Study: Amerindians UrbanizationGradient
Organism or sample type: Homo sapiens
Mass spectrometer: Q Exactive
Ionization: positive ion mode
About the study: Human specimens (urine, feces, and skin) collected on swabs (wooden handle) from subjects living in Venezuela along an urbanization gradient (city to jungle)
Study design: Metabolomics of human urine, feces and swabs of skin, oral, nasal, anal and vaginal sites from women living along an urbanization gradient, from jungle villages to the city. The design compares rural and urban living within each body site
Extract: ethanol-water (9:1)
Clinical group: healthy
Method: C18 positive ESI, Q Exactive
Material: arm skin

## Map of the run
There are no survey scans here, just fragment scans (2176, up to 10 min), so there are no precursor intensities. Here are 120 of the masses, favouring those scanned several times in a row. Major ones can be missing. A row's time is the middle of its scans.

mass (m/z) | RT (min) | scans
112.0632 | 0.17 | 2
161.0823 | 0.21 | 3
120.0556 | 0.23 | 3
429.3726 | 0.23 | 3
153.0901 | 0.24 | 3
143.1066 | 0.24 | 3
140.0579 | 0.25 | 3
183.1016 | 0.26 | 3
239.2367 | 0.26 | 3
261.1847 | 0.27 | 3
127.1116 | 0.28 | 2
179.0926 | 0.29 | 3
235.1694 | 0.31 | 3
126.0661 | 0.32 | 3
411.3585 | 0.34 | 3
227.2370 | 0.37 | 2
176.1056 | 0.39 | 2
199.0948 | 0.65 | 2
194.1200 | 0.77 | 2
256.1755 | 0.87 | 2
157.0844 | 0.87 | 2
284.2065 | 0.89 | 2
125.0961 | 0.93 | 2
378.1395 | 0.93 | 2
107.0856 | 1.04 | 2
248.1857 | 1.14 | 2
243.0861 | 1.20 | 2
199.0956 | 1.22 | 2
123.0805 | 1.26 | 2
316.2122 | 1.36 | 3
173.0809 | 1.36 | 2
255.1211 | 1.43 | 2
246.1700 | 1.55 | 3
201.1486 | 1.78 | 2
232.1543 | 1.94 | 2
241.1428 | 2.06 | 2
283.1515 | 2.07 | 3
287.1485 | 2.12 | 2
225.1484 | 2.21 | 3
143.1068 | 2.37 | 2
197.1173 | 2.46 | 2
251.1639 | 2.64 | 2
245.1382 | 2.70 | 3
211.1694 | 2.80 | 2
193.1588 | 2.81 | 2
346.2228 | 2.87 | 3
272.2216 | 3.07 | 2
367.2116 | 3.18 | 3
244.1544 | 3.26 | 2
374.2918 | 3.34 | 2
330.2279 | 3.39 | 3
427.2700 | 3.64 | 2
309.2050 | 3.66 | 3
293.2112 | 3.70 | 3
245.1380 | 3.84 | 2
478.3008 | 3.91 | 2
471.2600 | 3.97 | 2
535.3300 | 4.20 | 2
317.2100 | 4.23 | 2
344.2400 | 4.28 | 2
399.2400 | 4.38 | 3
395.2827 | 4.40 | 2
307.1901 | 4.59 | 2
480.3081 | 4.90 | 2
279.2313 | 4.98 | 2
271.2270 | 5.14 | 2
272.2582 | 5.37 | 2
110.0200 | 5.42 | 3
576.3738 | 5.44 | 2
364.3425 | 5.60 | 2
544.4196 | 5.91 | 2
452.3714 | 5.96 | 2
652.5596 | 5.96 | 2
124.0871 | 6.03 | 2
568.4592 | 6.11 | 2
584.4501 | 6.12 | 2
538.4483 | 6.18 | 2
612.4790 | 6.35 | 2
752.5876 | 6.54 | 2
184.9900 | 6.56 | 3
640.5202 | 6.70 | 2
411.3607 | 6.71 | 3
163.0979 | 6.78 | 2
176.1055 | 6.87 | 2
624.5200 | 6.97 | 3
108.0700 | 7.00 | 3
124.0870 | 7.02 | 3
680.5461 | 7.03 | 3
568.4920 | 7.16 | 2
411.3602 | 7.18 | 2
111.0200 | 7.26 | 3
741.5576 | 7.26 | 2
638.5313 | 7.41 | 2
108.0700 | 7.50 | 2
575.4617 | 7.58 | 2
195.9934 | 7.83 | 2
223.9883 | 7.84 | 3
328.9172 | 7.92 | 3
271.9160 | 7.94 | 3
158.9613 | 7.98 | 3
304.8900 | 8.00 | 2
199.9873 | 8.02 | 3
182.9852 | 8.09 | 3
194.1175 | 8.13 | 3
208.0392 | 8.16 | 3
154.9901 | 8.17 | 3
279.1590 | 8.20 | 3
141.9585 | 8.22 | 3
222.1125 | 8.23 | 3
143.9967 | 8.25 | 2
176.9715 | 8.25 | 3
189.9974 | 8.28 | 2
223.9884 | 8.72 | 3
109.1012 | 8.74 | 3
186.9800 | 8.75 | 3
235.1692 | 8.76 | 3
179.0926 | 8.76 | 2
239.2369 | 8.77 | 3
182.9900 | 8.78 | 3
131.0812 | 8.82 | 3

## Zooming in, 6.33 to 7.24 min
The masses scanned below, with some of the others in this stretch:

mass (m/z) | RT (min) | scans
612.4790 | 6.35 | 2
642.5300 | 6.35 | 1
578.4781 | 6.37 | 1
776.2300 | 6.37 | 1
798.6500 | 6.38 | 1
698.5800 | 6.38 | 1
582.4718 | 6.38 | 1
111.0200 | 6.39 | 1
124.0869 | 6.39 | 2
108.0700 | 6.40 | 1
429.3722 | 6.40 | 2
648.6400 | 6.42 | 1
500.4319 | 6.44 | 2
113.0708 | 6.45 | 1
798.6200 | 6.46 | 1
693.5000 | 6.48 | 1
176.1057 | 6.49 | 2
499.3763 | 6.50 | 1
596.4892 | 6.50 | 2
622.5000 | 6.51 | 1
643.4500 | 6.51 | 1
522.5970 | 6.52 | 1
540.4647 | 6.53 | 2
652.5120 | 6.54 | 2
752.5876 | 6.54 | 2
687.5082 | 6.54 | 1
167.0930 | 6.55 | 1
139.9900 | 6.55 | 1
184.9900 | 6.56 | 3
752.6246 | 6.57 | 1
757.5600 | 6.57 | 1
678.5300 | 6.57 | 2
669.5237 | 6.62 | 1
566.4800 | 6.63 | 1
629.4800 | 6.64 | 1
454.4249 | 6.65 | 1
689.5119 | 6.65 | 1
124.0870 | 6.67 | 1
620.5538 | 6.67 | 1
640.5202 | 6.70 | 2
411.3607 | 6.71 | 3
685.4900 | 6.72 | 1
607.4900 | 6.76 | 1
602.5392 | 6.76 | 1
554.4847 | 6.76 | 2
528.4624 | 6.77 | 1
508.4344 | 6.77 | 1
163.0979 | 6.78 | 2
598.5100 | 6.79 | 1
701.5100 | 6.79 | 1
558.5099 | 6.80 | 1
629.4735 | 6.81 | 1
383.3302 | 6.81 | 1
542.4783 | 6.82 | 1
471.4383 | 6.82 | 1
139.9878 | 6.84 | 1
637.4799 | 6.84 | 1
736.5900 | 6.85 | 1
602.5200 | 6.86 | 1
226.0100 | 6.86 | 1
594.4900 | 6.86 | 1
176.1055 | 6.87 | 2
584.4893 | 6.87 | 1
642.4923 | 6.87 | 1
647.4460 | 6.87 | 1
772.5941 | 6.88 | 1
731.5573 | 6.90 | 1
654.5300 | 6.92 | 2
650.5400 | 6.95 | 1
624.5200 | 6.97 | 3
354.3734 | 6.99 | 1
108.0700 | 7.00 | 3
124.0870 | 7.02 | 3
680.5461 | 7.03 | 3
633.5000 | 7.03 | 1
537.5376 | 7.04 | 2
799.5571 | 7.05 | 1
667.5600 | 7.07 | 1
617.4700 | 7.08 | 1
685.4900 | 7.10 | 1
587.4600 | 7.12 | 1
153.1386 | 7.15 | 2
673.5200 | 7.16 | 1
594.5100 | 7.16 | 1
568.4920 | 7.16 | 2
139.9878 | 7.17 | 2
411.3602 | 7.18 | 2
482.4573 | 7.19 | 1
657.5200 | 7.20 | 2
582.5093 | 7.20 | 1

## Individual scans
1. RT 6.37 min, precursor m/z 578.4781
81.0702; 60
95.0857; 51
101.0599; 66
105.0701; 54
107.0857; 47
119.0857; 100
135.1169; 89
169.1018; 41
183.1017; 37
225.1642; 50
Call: Best ion formula, uncertain: C35H64NO5+. This ion alone may not settle the call. Estimated probability 0.70.
Peaks: 81.0702 C6H9+; 95.0857 C7H11+; 101.0599 C5H9O2+; 105.0701 C8H9+; 107.0857 C8H11+; 119.0857 C9H11+; 135.1169 C10H15+; 169.1018 C13H13+; 183.1017 C10H15O3+; 225.1642 C17H21+

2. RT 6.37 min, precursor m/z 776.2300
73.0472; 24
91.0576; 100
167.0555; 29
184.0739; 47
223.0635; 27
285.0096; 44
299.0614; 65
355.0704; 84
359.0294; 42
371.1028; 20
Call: Likely siloxane background ion. Estimated probability 0.95.

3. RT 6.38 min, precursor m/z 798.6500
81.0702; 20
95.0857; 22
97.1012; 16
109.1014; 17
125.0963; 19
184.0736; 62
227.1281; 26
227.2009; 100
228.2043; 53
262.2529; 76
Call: Low-mass fragments fit 109.1014 C8H13+, 97.1012 C7H13+, 95.0857 C7H11+, 81.0702 C6H9+.

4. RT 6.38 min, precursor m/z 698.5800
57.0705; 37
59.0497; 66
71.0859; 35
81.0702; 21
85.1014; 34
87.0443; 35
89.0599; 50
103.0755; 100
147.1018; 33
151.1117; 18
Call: Best ion formula, uncertain: C37H80NO10+. Estimated probability 0.67.
Ranked candidates for C37H76O10 [M+NH4]+: CCCCCCCCCCCCCCCCCCOCCOCCOCCOCCOCCOCCOCCOCCOCCOC, p=0.38; none of these, p=0.62
Peaks: 57.0705 C4H9+; 59.0497 C3H7O+; 71.0859 C5H11+; 81.0702 C6H9+; 85.1014 C6H13+; 87.0443 C4H7O2+; 103.0755 C5H11O2+; 147.1018 C7H15O3+; 151.1117 C10H15O+

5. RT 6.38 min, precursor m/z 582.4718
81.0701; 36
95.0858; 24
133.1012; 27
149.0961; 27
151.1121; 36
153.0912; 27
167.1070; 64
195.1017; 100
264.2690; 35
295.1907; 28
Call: Candidate ion formulas, none certain: C34H64NO6+, score 0.62. The first would be C34H60O6 as [M+NH4]+. Assuming C34H64NO6+: assigned ions: 295.1907 C17H27O4+, 264.2690 C18H34N+, 195.1017 C11H15O3+, 167.1070 C10H15O2+, 153.0912 C9H13O2+, 151.1121 C10H15O+, 149.0961 C10H13O+, 95.0858 C7H11+, 81.0701 C6H9+.

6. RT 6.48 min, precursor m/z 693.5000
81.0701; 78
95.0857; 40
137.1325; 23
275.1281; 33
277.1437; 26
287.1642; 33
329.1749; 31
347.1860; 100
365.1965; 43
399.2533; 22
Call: Low-mass fragments fit 137.1325 C10H17+, 95.0857 C7H11+, 81.0701 C6H9+.

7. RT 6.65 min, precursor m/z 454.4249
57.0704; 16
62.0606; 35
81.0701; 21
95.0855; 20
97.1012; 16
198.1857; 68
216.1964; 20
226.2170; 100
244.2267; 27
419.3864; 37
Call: Likely formula C28H55NO3 ([M+H]+, ion C28H56NO3+). Estimated probability 0.97.
Ranked candidates for C28H55NO3 [M+H]+: N-dodecanoyl-N-(2-hydroxyethyl)tetradecanamide, CCCCCCCCCCCCCC(=O)N(CCO)C(=O)CCCCCCCCCCC, p=0.11; none of these, p=0.89
Peaks: 57.0704 C4H9+; 62.0606 C2H8NO+; 81.0701 C6H9+; 95.0855 C7H11+; 97.1012 C7H13+; 198.1857 C12H24NO+; 216.1964 C12H26NO2+; 226.2170 C14H28NO+; 244.2267 C14H30NO2+

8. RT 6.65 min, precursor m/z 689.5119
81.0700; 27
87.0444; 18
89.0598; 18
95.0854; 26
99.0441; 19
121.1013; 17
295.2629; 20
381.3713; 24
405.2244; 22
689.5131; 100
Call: Low-mass fragments fit 99.0441 C5H7O2+, 95.0854 C7H11+, 89.0598 C4H9O2+, 87.0444 C4H7O2+, 81.0700 C6H9+. Commonly read as 89.0598 (polyethylene glycol unit), though other structures fit.

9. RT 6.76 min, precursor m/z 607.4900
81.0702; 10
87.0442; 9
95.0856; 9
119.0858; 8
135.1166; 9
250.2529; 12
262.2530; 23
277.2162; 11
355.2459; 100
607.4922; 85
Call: Candidate ion formulas, none certain: C35H68NaO6+, score 0.11. Low-mass fragments fit 135.1166 C10H15+, 119.0858 C9H11+, 95.0856 C7H11+, 87.0442 C4H7O2+, 81.0702 C6H9+.

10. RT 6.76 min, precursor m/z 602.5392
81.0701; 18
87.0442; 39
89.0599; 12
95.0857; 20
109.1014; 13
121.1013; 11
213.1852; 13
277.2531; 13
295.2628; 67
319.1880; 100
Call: Low-mass fragments fit 109.1014 C8H13+, 95.0857 C7H11+, 89.0599 C4H9O2+, 87.0442 C4H7O2+, 81.0701 C6H9+.

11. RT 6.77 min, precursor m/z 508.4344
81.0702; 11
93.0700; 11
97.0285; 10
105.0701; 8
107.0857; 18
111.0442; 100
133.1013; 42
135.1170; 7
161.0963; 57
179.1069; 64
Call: Likely formula C31H54O4 ([M+NH4]+, ion C31H58NO4+). Estimated probability 0.84.
Peaks: 81.0702 C6H9+; 93.0700 C7H9+; 97.0285 C5H5O2+; 105.0701 C8H9+; 107.0857 C8H11+; 111.0442 C6H7O2+; 135.1170 C10H15+; 161.0963 C11H13O+; 179.1069 C11H15O2+

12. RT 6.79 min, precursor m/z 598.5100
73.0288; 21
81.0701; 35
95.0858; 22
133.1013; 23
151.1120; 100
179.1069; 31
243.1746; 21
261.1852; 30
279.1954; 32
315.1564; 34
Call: Low-mass fragments fit 151.1120 C10H15O+, 95.0858 C7H11+, 81.0701 C6H9+, 73.0288 C3H5O2+.

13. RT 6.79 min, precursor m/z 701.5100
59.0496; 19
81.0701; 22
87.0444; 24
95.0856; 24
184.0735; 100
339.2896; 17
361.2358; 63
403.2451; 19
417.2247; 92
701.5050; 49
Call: Low-mass fragments fit 95.0856 C7H11+, 87.0444 C4H7O2+, 81.0701 C6H9+, 59.0496 C3H7O+.

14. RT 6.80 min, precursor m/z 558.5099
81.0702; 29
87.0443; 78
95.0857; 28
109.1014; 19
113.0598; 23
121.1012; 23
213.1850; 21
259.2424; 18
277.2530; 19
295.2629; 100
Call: Best ion formula, uncertain: C33H68NO5+. Estimated probability 0.56.
Peaks: 81.0702 C6H9+; 87.0443 C4H7O2+; 95.0857 C7H11+; 109.1014 C8H13+; 113.0598 C6H9O2+; 213.1850 C13H25O2+; 259.2424 C19H31+; 277.2530 C19H33O+; 295.2629 C19H35O2+

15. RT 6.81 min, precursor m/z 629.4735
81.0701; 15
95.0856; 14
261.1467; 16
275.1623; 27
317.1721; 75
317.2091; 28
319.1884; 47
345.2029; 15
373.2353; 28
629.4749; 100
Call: Best ion formula, uncertain: C37H66NaO6+.
Peaks: 81.0701 C6H9+; 95.0856 C7H11+; 261.1467 C14H22NaO3+; 275.1623 C15H24NaO3+; 317.1721 C17H26NaO4+; 317.2091 C18H30NaO3+; 319.1884 C17H28NaO4+; 345.2029 C19H30NaO4+; 373.2353 C21H34NaO4+; 629.4749 precursor

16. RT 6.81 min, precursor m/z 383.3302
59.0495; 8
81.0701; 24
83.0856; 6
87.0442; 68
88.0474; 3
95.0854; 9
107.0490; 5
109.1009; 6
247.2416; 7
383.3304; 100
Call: Ion formula C27H43O+; adduct and structure open.

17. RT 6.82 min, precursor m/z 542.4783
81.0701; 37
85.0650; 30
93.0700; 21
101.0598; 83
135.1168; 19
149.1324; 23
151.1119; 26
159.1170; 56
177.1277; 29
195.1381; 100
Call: Level 4: C32H60O5 | [M+NH4]+.
Peaks: 81.0701 C6H9+; 85.0650 C5H9O+; 93.0700 C7H9+; 101.0598 C5H9O2+; 135.1168 C10H15+; 149.1324 C11H17+; 151.1119 C10H15O+; 159.1170 C12H15+; 177.1277 C12H17O+; 195.1381 C12H19O2+

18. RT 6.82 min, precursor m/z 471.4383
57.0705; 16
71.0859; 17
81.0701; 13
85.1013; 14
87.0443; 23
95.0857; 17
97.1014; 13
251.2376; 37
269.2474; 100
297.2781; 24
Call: Low-mass fragments fit 97.1014 C7H13+, 95.0857 C7H11+, 87.0443 C4H7O2+, 85.1013 C6H13+, 81.0701 C6H9+, 71.0859 C5H11+, 57.0705 C4H9+.

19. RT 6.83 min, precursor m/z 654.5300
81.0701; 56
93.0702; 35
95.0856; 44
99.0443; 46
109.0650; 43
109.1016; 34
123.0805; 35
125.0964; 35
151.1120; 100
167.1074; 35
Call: Likely formula C38H68O7 ([M+NH4]+, ion C38H72NO7+). Estimated probability 0.80.
Peaks: 81.0701 C6H9+; 93.0702 C7H9+; 95.0856 C7H11+; 99.0443 C5H7O2+; 109.0650 C7H9O+; 109.1016 C8H13+; 151.1120 C10H15O+; 167.1074 C10H15O2+

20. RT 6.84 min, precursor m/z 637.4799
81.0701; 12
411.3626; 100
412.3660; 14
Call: Candidate ion formulas, none certain: C36H65N2O7+, score 0.27. Low-mass fragments fit 81.0701 C6H9+.

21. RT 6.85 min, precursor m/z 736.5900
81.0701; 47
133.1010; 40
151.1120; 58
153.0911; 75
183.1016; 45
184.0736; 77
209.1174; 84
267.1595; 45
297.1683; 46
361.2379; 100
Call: Candidate ion formulas, none certain: C47H78NO5+, score 0.12. Low-mass fragments fit 151.1120 C10H15O+, 81.0701 C6H9+.

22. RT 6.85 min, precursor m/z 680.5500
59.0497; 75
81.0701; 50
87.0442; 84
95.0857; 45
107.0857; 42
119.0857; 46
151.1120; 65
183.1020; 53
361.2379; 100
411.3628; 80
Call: Low-mass fragments fit 151.1120 C10H15O+, 119.0857 C9H11+, 107.0857 C8H11+, 95.0857 C7H11+, 87.0442 C4H7O2+, 81.0701 C6H9+, 59.0497 C3H7O+.

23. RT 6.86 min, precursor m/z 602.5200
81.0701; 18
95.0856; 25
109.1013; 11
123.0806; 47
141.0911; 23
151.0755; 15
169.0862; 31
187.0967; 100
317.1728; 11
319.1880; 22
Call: Low-mass fragments fit 141.0911 C8H13O2+, 109.1013 C8H13+, 95.0856 C7H11+, 81.0701 C6H9+.

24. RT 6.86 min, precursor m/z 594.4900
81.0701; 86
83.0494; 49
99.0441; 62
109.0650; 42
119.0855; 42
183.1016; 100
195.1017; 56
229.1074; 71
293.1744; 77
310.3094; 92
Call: Low-mass fragments fit 119.0855 C9H11+, 109.0650 C7H9O+, 99.0441 C5H7O2+, 83.0494 C5H7O+, 81.0701 C6H9+.

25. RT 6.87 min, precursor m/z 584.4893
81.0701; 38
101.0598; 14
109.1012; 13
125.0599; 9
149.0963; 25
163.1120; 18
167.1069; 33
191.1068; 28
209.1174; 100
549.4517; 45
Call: Candidate ion formulas, none certain: C34H66NO6+, score 0.83. The first would be C34H62O6 as [M+NH4]+. Assuming C34H66NO6+: assigned ions: 549.4517 C34H61O5+, 209.1174 C12H17O3+, 191.1068 C12H15O2+, 167.1069 C10H15O2+, 163.1120 C11H15O+, 149.0963 C10H13O+, 125.0599 C7H9O2+, 109.1012 C8H13+, 101.0598 C5H9O2+, 81.0701 C6H9+. Losses from the precursor: H2O + NH3 to 549.4517.

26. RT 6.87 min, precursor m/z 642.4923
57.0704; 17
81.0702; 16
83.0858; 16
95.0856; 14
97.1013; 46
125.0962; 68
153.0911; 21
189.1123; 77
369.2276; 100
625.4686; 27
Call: Best ion formula, uncertain: C36H68NO8+. This ion alone may not settle the call. Estimated probability 0.66.
Peaks: 57.0704 C4H9+; 81.0702 C6H9+; 83.0858 C6H11+; 95.0856 C7H11+; 97.1013 C7H13+; 153.0911 C9H13O2+; 189.1123 C9H17O4+; 369.2276 C20H33O6+; 625.4686 C36H65O8+ (NH3 lost)

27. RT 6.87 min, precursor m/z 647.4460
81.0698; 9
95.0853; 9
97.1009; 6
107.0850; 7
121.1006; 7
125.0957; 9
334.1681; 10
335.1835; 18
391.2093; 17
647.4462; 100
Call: Low-mass fragments fit 97.1009 C7H13+, 95.0853 C7H11+, 81.0698 C6H9+.

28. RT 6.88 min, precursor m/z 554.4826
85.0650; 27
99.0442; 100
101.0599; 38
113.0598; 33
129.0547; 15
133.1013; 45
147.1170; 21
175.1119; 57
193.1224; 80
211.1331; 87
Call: Low-mass fragments fit 147.1170 C11H15+, 129.0547 C6H9O3+, 113.0598 C6H9O2+, 101.0599 C5H9O2+, 99.0442 C5H7O2+, 85.0650 C5H9O+.

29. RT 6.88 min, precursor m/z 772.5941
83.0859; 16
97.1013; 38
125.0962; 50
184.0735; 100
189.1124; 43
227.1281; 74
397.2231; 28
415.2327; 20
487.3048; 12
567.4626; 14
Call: Low-mass fragments fit 97.1013 C7H13+, 83.0859 C6H11+.

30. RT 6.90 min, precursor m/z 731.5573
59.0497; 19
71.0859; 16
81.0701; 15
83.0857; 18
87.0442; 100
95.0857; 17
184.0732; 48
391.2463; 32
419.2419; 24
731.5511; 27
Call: Low-mass fragments fit 95.0857 C7H11+, 87.0442 C4H7O2+, 83.0857 C6H11+, 81.0701 C6H9+, 71.0859 C5H11+, 59.0497 C3H7O+.

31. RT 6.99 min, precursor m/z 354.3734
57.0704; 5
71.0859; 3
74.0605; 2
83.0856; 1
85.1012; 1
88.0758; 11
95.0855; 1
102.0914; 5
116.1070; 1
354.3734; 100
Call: Likely formula C23H47NO ([M+H]+, ion C23H48NO+). Estimated probability 0.97.
Ranked candidates for C23H47NO [M+H]+: tricosanamide, CCCCCCCCCCCCCCCCCCCCCCC(N)=O, p=0.49; none of these, p=0.51
Peaks: 57.0704 C4H9+; 71.0859 C5H11+; 74.0605 C3H8NO+; 83.0856 C6H11+; 85.1012 C6H13+; 88.0758 C4H10NO+; 95.0855 C7H11+; 102.0914 C5H12NO+; 116.1070 C6H14NO+; 354.3734 precursor

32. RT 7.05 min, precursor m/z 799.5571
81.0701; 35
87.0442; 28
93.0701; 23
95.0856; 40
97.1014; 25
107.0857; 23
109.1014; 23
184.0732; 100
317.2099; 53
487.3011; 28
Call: Low-mass fragments fit 109.1014 C8H13+, 107.0857 C8H11+, 97.1014 C7H13+, 95.0856 C7H11+, 93.0701 C7H9+, 87.0442 C4H7O2+, 81.0701 C6H9+.

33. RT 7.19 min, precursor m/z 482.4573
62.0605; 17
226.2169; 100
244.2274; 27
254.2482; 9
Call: Likely formula C30H59NO3 ([M+H]+, ion C30H60NO3+). Estimated probability 0.96.
Ranked candidates for C30H59NO3 [M+H]+: CCCCCCCCCCCCCCCC(=O)OCCNC(=O)CCCCCCCCCCC (in silico), p=0.16; none of these, p=0.84
Peaks: 62.0605 C2H8NO+; 226.2169 C14H28NO+; 244.2274 C14H30NO2+; 254.2482 C16H32NO+

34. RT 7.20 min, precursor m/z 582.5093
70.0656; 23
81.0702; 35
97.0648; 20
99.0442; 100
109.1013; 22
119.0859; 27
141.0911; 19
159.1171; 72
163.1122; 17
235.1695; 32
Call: Best ion formula, uncertain: C35H68NO5+. This ion alone may not settle the call. Estimated probability 0.54.
Peaks: 70.0656 C4H8N+; 81.0702 C6H9+; 97.0648 C6H9O+; 99.0442 C5H7O2+; 109.1013 C8H13+; 119.0859 C9H11+; 141.0911 C8H13O2+; 159.1171 C12H15+; 163.1122 C11H15O+; 235.1695 C15H23O2+

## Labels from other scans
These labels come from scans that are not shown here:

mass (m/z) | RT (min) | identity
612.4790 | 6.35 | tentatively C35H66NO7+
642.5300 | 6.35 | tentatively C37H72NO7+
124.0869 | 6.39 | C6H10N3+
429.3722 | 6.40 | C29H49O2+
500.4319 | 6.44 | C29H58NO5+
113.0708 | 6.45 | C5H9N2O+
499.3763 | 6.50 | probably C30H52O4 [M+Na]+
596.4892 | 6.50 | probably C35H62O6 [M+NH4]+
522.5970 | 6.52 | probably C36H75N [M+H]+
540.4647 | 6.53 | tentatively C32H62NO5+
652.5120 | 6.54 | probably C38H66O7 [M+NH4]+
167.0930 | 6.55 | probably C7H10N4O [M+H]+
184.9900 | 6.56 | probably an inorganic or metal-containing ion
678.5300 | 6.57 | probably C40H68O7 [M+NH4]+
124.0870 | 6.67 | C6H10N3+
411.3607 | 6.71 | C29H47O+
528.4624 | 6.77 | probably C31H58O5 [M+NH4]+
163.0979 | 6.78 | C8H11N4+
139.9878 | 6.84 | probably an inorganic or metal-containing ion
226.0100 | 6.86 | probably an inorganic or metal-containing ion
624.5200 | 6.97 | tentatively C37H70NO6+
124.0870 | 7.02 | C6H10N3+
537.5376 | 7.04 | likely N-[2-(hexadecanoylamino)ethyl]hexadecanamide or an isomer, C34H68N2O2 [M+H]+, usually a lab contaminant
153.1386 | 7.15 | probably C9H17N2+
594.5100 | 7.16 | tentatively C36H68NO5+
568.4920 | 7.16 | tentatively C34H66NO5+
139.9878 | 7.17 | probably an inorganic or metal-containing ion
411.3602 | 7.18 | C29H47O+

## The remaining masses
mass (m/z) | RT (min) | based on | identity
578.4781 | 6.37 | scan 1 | tentatively C35H64NO5+
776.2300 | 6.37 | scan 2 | probably a siloxane background ion
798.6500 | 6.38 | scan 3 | not assigned
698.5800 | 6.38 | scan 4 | tentatively C37H80NO10+
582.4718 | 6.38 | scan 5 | not assigned
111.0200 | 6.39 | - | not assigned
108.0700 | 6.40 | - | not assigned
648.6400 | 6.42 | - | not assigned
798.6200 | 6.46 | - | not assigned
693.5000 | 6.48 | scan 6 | not assigned
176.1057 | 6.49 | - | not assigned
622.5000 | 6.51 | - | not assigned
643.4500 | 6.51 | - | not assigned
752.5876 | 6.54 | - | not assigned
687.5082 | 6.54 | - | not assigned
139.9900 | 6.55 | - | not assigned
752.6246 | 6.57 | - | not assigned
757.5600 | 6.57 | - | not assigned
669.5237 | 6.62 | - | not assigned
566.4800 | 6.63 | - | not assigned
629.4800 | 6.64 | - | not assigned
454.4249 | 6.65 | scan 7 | probably C28H55NO3 [M+H]+
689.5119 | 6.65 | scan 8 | not assigned
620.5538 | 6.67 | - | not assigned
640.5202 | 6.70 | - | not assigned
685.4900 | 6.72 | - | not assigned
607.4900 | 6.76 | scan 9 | not assigned
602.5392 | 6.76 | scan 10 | not assigned
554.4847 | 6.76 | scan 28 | not assigned
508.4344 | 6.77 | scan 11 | probably C31H54O4 [M+NH4]+
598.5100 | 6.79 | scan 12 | not assigned
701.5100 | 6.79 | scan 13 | not assigned
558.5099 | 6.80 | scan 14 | tentatively C33H68NO5+
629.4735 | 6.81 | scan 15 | tentatively C37H66NaO6+
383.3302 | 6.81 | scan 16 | probably C27H43O+
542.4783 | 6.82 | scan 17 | probably C32H60O5 [M+NH4]+
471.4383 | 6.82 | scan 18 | not assigned
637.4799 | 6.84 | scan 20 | not assigned
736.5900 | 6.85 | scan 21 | not assigned
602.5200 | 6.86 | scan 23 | not assigned
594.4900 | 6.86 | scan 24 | not assigned
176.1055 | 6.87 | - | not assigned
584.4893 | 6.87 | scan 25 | not assigned
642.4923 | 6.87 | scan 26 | tentatively C36H68NO8+
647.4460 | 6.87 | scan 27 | not assigned
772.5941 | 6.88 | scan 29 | not assigned
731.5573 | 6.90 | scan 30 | not assigned
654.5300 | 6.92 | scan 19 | probably C38H68O7 [M+NH4]+
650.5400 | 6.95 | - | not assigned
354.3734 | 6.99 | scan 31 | probably C23H47NO [M+H]+
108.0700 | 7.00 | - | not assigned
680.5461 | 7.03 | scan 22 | not assigned
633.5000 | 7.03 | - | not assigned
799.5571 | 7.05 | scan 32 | not assigned
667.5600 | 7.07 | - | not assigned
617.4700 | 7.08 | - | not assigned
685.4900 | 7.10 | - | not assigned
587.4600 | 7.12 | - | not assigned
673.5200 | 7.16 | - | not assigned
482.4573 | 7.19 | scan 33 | probably C30H59NO3 [M+H]+
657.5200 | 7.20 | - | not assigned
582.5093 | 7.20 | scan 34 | tentatively C35H68NO5+